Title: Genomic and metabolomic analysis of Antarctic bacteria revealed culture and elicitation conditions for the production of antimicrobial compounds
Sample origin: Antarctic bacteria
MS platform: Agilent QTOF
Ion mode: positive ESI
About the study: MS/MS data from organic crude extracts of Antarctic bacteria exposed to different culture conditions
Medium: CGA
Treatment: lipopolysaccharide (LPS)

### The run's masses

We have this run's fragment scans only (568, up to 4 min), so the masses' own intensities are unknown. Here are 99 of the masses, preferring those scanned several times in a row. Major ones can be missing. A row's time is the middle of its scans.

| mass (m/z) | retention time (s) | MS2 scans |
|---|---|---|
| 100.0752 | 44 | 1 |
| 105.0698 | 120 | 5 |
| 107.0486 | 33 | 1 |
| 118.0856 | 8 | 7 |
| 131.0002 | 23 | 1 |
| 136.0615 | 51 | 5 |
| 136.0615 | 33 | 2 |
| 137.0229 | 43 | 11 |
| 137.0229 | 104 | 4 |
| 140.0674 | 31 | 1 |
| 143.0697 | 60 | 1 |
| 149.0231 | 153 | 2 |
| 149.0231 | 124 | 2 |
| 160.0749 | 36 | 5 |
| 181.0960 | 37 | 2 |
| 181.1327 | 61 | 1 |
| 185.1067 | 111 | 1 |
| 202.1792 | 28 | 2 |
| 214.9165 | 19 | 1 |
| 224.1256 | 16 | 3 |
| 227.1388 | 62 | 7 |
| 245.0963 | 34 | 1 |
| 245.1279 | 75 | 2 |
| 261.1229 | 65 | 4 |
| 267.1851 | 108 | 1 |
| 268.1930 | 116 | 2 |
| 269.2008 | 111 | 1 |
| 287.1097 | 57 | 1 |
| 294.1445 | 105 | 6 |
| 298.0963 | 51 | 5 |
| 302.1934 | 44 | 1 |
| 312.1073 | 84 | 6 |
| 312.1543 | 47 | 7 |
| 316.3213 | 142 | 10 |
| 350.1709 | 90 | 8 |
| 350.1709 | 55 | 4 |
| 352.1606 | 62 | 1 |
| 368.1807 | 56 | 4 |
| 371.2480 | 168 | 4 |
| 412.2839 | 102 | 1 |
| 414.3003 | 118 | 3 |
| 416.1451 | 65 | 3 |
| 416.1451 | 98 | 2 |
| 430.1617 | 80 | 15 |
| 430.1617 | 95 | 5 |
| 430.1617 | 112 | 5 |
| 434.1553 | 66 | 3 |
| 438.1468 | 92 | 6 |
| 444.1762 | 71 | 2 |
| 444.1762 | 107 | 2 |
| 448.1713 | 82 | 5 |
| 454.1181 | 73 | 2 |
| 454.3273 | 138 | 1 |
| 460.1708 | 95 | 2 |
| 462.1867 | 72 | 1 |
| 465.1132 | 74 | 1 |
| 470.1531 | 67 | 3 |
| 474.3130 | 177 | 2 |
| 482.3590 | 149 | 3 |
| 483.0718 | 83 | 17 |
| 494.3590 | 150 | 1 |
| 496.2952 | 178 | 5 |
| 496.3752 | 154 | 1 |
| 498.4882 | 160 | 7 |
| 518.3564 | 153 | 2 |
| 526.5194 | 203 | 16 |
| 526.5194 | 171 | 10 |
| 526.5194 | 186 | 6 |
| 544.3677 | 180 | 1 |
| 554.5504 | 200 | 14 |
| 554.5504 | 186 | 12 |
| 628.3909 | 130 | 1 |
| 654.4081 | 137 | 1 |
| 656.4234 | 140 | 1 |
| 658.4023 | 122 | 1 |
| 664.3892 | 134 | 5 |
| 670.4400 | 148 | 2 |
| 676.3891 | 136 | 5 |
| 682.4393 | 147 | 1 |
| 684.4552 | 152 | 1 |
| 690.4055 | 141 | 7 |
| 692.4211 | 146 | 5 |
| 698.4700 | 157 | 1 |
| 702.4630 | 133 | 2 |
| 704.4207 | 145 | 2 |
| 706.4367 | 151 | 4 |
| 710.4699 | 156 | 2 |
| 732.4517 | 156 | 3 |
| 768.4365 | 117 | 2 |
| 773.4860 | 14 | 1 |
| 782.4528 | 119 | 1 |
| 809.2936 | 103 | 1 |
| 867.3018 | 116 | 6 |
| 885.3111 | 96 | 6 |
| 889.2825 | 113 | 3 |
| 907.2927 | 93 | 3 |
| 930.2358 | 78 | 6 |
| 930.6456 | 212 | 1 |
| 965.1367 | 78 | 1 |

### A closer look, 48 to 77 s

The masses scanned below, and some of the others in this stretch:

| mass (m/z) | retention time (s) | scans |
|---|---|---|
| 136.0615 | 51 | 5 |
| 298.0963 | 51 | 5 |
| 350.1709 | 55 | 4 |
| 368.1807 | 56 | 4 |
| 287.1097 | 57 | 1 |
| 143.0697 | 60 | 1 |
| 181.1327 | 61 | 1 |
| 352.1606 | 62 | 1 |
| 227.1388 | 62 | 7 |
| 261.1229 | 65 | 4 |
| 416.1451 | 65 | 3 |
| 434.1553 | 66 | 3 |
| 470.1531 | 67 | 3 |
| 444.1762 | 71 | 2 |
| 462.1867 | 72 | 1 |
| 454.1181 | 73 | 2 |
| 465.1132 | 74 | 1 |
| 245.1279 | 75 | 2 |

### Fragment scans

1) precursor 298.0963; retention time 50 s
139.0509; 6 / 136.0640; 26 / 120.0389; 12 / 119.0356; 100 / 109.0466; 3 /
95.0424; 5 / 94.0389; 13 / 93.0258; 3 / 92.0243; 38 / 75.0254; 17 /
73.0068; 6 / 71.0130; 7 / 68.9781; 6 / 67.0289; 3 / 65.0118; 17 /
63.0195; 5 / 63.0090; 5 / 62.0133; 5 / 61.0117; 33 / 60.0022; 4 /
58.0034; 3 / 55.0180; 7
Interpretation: Level 3: C11H15N5O3S | [M+H]+ | 5'-methylthioadenosine or isomer | CSCC1OC(n2cnc3c(N)ncnc32)C(O)C1O. Compound class: 5-deoxyribonucleosides.
Annotated peaks:
- m/z 61.0117 C2H5S+
- m/z 65.0118 C3HN2+
- m/z 67.0289 C3H3N2+
- m/z 71.0130 C3H3O2+
- m/z 75.0254 C3H7S+
- m/z 92.0243 C4H2N3+
- m/z 94.0389 C4H4N3+
- m/z 119.0356 C5H3N4+

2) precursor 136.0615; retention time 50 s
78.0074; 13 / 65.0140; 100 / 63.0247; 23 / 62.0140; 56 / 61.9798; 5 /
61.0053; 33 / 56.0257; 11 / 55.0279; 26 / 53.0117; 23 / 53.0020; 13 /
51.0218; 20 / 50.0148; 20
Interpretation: The ion is C5H6N5+. (p = 0.98).
Annotated peaks:
- m/z 53.0117 C2HN2+ (loss of C3H5N3)
- m/z 55.0279 C2H3N2+ (loss of C3H3N3)
- m/z 65.0140 C3HN2+ (loss of C2H5N3)
- m/z 78.0074 C3N3+ (loss of C2H6N2)

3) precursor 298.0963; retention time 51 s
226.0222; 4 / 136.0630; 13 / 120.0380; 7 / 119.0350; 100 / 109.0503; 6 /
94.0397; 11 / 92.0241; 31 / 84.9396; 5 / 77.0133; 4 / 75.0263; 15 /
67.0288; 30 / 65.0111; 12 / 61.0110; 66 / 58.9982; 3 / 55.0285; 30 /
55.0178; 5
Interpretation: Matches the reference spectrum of 5'-methylthioadenosine. Formula C11H15N5O3S, ion [M+H]+, structure c12ncnc(N)c1ncn2C1OC(CSC)C(O)C1O. Belongs to 5-deoxyribonucleosides.
Annotated peaks:
- m/z 55.0285 C2H3N2+
- m/z 61.0110 C2H5S+
- m/z 67.0288 C3H3N2+
- m/z 75.0263 C3H7S+
- m/z 77.0133 C4HN2+
- m/z 92.0241 C4H2N3+
- m/z 94.0397 C4H4N3+
- m/z 109.0503 C4H5N4+
- m/z 119.0350 C5H3N4+

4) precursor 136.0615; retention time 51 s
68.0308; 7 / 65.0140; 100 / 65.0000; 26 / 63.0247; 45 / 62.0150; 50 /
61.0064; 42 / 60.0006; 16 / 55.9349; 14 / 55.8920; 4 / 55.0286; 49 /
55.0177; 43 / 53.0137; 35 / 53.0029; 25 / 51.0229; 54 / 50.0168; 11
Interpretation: The ion is C5H6N5+. (p = 1.00).
Annotated peaks:
- m/z 53.0137 C2HN2+ (loss of C3H5N3)
- m/z 55.0286 C2H3N2+ (loss of C3H3N3)
- m/z 65.0140 C3HN2+ (loss of C2H5N3)

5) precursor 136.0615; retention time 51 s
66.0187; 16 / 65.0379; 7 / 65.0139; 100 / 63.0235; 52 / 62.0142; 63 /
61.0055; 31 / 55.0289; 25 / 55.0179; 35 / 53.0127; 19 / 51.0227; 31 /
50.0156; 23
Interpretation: The ion is C5H6N5+. (p = 1.00).
Annotated peaks:
- m/z 53.0127 C2HN2+ (loss of C3H5N3)
- m/z 55.0289 C2H3N2+ (loss of C3H3N3)
- m/z 65.0139 C3HN2+ (loss of C2H5N3)

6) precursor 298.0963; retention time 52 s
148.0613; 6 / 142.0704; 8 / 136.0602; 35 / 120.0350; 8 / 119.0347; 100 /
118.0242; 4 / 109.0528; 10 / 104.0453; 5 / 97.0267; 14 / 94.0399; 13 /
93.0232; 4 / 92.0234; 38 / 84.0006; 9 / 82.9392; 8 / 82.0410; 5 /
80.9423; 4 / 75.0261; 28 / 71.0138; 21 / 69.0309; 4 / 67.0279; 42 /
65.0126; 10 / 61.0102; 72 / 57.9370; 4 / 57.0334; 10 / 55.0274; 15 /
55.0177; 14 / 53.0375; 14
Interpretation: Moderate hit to 5'-methylthioadenosine, CSCC1OC(n2cnc3c(N)ncnc32)C(O)C1O; C11H15N5O3S as [M+H]+. The formula is firmer than the structure. Class: Nucleosides, nucleotides, and analogues / 5-deoxyribonucleosides.
Annotated peaks:
- m/z 55.0274 C2H3N2+
- m/z 57.0334 C3H5O+
- m/z 61.0102 C2H5S+
- m/z 65.0126 C3HN2+
- m/z 67.0279 C3H3N2+
- m/z 71.0138 C3H3O2+
- m/z 75.0261 C3H7S+
- m/z 92.0234 C4H2N3+
- m/z 94.0399 C4H4N3+
- m/z 119.0347 C5H3N4+
- m/z 136.0602 C5H6N5+

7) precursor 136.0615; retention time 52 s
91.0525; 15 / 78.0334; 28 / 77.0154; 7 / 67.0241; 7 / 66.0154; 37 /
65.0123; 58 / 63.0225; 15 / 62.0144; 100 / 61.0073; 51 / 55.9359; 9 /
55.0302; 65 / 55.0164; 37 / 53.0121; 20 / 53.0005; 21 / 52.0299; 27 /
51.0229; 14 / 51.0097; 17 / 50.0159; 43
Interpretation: The ion is C5H6N5+. This scan alone may not settle the call. (p = 0.98).
Annotated peaks:
- m/z 53.0121 C2HN2+ (loss of C3H5N3)
- m/z 55.0302 C2H3N2+ (loss of C3H3N3)
- m/z 65.0123 C3HN2+ (loss of C2H5N3)

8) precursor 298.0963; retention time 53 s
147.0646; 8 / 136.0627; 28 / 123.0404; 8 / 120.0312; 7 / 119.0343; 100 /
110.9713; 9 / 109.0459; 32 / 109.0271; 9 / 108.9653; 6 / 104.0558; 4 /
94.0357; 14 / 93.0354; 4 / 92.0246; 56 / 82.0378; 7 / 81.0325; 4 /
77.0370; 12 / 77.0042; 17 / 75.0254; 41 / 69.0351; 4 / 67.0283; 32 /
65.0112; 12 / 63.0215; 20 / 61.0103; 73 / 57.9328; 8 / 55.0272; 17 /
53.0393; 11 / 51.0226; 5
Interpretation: Formula C11H15N5O3S, ion [M+H]+. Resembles 5'-methylthioadenosine (CSCC1OC(n2cnc3c(N)ncnc32)C(O)C1O) but not peak for peak; possibly an isomer. (5-deoxyribonucleosides).
Annotated peaks:
- m/z 61.0103 C2H5S+
- m/z 67.0283 C3H3N2+
- m/z 75.0254 C3H7S+
- m/z 92.0246 C4H2N3+
- m/z 119.0343 C5H3N4+

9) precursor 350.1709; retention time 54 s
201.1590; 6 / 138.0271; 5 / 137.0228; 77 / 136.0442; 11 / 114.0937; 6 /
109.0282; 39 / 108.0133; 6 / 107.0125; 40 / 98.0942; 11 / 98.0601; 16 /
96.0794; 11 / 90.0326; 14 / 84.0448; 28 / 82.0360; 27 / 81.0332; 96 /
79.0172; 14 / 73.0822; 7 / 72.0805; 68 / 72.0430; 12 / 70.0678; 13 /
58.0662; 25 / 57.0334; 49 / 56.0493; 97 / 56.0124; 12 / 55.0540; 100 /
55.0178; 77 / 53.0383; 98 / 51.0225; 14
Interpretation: Ion formula probably C17H24N3O5+. This ion alone may not settle the call. (p = 0.71).
Annotated peaks:
- m/z 51.0225 C4H3+
- m/z 53.0383 C4H5+
- m/z 55.0178 C3H3O+
- m/z 55.0540 C4H7+
- m/z 56.0124 C2H2NO+
- m/z 56.0493 C3H6N+
- m/z 57.0334 C3H5O+
- m/z 58.0662 C3H8N+
- m/z 72.0430 C3H6NO+
- m/z 72.0805 C4H10N+
- m/z 79.0172 C5H3O+
- m/z 81.0332 C5H5O+
- m/z 84.0448 C4H6NO+
- m/z 90.0326 C6H4N+
- m/z 96.0794 C6H10N+
- m/z 98.0601 C5H8NO+
- m/z 109.0282 C6H5O2+
- m/z 137.0228 C7H5O3+

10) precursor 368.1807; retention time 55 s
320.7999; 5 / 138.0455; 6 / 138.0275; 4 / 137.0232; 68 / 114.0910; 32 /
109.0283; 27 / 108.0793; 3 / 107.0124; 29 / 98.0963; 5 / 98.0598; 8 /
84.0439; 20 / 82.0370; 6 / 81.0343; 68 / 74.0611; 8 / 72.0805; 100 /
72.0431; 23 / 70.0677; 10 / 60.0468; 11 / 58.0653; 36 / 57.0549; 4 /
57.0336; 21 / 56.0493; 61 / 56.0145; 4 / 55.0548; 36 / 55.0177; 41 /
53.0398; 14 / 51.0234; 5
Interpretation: Likely formula C17H25N3O6 ([M+H]+, ion C17H26N3O6+). (p = 0.75).
Annotated peaks:
- m/z 51.0234 C4H3+
- m/z 53.0398 C4H5+
- m/z 55.0177 C3H3O+
- m/z 55.0548 C4H7+
- m/z 56.0493 C3H6N+
- m/z 57.0336 C3H5O+
- m/z 58.0653 C3H8N+
- m/z 72.0431 C3H6NO+
- m/z 72.0805 C4H10N+
- m/z 74.0611 C3H8NO+
- m/z 81.0343 C5H5O+
- m/z 84.0439 C4H6NO+
- m/z 98.0598 C5H8NO+
- m/z 98.0963 C6H12N+
- m/z 109.0283 C6H5O2+
- m/z 114.0910 C6H12NO+
- m/z 137.0232 C7H5O3+

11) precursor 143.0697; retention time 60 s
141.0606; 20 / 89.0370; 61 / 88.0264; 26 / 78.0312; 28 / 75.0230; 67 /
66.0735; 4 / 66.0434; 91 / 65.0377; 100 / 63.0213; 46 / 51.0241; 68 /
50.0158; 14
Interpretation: Likely formula C7H10O3 ([M+H]+, ion C7H11O3+). (p = 0.73).
Annotated peaks:
- m/z 51.0241 C4H3+ (loss of C3H8O3)
- m/z 63.0213 C5H3+
- m/z 65.0377 C5H5+ (loss of C2H6O3)
- m/z 89.0370 C7H5+ (loss of 3 H2O)

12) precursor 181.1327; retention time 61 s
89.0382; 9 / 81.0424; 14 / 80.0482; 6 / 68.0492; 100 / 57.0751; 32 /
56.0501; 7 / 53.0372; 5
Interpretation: Likely formula C10H16N2O ([M+H]+, ion C10H17N2O+). (p = 0.84).
Chance of each structure for C10H16N2O [M+H]+:
- C=CCN1CCC=C(C=NOC)C1, p=7%
- C#CCN1CC(C)C(=NO)CC1C, p=6%
- N#CCC(O)CCN1C=CCCC1 (in silico), p=3%
- other, p=84%
Annotated peaks:
- m/z 53.0372 C4H5+
- m/z 56.0501 C3H6N+
- m/z 68.0492 C4H6N+
- m/z 80.0482 C5H6N+
- m/z 89.0382 C7H5+

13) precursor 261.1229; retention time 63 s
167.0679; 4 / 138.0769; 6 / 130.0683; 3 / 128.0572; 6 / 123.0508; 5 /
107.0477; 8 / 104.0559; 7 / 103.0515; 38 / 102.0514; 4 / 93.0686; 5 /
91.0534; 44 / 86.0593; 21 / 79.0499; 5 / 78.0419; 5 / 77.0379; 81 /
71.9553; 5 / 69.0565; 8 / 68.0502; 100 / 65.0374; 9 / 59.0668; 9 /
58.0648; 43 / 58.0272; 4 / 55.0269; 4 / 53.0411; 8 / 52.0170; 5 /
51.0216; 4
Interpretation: Likely formula C14H16N2O3 ([M+H]+, ion C14H17N2O3+). (p = 0.97). Class: Carboxylic acids and derivatives.
Chance of each structure for C14H16N2O3 [M+H]+:
- cyclo(Phe-4-Hyp), O=C1C(Cc2ccccc2)N=C(O)C2CC(O)CN12, p=33%
- cyclo(-L-Phe-D-6-Hyp), O=C1C(Cc2ccccc2)N=C(O)C2(O)CCCN12, p=7%
- CC12CCC(=O)N1C(Cc1ccccc1)C(=O)N2O, p=6%
- O=C1NC(Cc2ccccc2)C(=O)N2CCC(O)C12, p=5%
- other, p=49%
Annotated peaks:
- m/z 51.0216 C4H3+
- m/z 52.0170 C3H2N+
- m/z 58.0272 C2H4NO+
- m/z 58.0648 C3H8N+
- m/z 65.0374 C5H5+
- m/z 68.0502 C4H6N+
- m/z 77.0379 C6H5+
- m/z 86.0593 C4H8NO+
- m/z 91.0534 C7H7+
- m/z 93.0686 C7H9+
- m/z 107.0477 C7H7O+

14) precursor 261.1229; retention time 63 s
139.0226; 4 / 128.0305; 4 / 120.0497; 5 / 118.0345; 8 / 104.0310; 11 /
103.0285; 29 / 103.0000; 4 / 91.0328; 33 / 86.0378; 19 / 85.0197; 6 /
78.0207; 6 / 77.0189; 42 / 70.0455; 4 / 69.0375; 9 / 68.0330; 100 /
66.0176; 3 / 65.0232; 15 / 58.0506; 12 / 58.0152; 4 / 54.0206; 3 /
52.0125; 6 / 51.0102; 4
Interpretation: The ion is C14H17N2O3+. This scan alone may not settle the call.

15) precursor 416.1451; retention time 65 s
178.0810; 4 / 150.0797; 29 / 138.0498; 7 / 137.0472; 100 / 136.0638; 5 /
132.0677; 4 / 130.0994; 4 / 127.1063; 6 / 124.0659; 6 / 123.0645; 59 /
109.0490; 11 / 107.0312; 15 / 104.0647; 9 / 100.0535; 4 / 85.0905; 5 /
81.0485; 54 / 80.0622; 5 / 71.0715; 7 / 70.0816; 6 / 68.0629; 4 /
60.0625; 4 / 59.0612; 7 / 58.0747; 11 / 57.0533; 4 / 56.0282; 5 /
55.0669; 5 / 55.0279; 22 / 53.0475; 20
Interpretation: Low-mass fragments fit 59.0612 C2H7N2+, 55.0279 C2H3N2+.

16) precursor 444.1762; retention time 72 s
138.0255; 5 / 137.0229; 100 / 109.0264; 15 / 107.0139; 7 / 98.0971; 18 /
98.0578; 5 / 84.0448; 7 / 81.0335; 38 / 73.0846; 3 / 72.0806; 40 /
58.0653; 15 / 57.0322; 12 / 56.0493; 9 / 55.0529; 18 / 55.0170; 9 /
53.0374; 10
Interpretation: Likely formula C22H25N3O7 ([M+H]+, ion C22H26N3O7+). (p = 0.71).
Chance of each structure for C22H25N3O7 [M+H]+:
- Photobactin, CC1OC(c2cccc(O)c2O)=NC1C(=O)NCCCCNC(=O)c1cccc(O)c1O, p=33%
- other, p=67%
Annotated peaks:
- m/z 53.0374 C4H5+
- m/z 55.0170 C3H3O+
- m/z 55.0529 C4H7+
- m/z 56.0493 C3H6N+
- m/z 58.0653 C3H8N+
- m/z 72.0806 C4H10N+
- m/z 81.0335 C5H5O+
- m/z 84.0448 C4H6NO+
- m/z 98.0971 C6H12N+
- m/z 137.0229 C7H5O3+

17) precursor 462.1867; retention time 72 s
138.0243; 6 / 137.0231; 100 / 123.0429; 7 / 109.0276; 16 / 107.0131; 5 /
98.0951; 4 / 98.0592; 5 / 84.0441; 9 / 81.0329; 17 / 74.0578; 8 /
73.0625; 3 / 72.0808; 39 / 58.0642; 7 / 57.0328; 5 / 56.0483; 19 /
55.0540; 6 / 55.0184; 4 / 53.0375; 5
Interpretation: Ion formula probably C22H28N3O8+. (p = 0.72).
Annotated peaks:
- m/z 53.0375 C4H5+
- m/z 55.0540 C4H7+
- m/z 56.0483 C3H6N+
- m/z 57.0328 C3H5O+
- m/z 58.0642 C3H8N+
- m/z 72.0808 C4H10N+
- m/z 81.0329 C5H5O+
- m/z 84.0441 C4H6NO+
- m/z 98.0592 C5H8NO+
- m/z 98.0951 C6H12N+
- m/z 109.0276 C6H5O2+
- m/z 123.0429 C7H7O2+
- m/z 137.0231 C7H5O3+

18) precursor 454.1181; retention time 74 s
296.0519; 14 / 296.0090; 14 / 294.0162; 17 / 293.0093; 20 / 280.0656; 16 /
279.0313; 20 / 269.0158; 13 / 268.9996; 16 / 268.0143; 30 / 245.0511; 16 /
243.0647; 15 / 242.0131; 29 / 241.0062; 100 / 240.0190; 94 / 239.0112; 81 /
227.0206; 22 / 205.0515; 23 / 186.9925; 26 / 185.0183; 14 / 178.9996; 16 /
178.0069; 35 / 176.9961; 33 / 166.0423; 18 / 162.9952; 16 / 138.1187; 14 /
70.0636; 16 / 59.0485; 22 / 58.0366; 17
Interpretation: Low-mass fragments fit 70.0636 C4H8N+, 59.0485 C3H7O+. Often a marker: 70.0636 (proline immonium); isomers are possible.

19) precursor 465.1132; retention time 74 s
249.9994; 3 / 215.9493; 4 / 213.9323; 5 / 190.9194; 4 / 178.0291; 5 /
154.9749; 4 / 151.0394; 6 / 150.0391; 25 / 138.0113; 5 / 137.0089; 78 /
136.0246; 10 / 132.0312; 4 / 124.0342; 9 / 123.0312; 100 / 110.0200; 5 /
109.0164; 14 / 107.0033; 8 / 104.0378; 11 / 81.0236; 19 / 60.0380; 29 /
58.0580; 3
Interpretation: Ion formula probably C20H21N2O11+. This scan alone may not settle the call. (p = 0.81).
Annotated peaks:
- m/z 136.0246 C3H6NO5+
- m/z 137.0089 C3H5O6+
- m/z 150.0391 C4H8NO5+
- m/z 151.0394 C8H7O3+

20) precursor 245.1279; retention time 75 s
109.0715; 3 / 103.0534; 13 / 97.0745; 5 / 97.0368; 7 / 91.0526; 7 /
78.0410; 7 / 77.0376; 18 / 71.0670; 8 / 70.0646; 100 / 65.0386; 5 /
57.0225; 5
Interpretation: [M+H]+ of C14H16N2O2; probably cyclo(L-Phe-D-Pro), O=C1NC(Cc2ccccc2)C(=O)N2CCCC12 or a near isomer. (p = 0.70).
Annotated peaks:
- m/z 65.0386 C5H5+
- m/z 70.0646 C4H8N+
- m/z 77.0376 C6H5+
- m/z 91.0526 C7H7+
- m/z 97.0745 C5H9N2+
- m/z 103.0534 C8H7+

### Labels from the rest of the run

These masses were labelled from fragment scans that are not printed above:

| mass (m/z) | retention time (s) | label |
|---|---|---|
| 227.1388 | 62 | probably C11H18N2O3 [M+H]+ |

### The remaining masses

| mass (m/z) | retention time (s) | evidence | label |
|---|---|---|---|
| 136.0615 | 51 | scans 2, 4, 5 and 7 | C5H6N5+ |
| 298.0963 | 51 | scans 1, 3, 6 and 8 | putatively 5'-methylthioadenosine, C11H15N5O3S [M+H]+ |
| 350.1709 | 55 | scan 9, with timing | probably [M+H-H2O]+ of the molecule that gives 368.1807 (C17H25N3O6) |
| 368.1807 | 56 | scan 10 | probably C17H25N3O6 [M+H]+ |
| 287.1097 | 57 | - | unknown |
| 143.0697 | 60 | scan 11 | probably C7H10O3 [M+H]+ |
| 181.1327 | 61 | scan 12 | probably C10H16N2O [M+H]+ |
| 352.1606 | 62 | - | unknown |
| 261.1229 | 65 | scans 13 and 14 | probably C14H16N2O3 [M+H]+ |
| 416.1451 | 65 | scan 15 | unknown |
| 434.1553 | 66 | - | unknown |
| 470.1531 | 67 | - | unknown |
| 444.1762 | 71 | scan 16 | probably C22H25N3O7 [M+H]+ |
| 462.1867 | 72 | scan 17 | tentatively C22H28N3O8+ |
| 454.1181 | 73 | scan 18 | unknown |
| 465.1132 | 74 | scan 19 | tentatively C20H21N2O11+ |
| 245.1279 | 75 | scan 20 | likely cyclo(L-Phe-D-Pro) or an isomer, C14H16N2O2 [M+H]+ |

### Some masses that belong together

- At 56 s, 2 masses probably come from one molecule, C17H25N3O6: 368.1807 [M+H]+ and 350.1709 [M+H-H2O]+.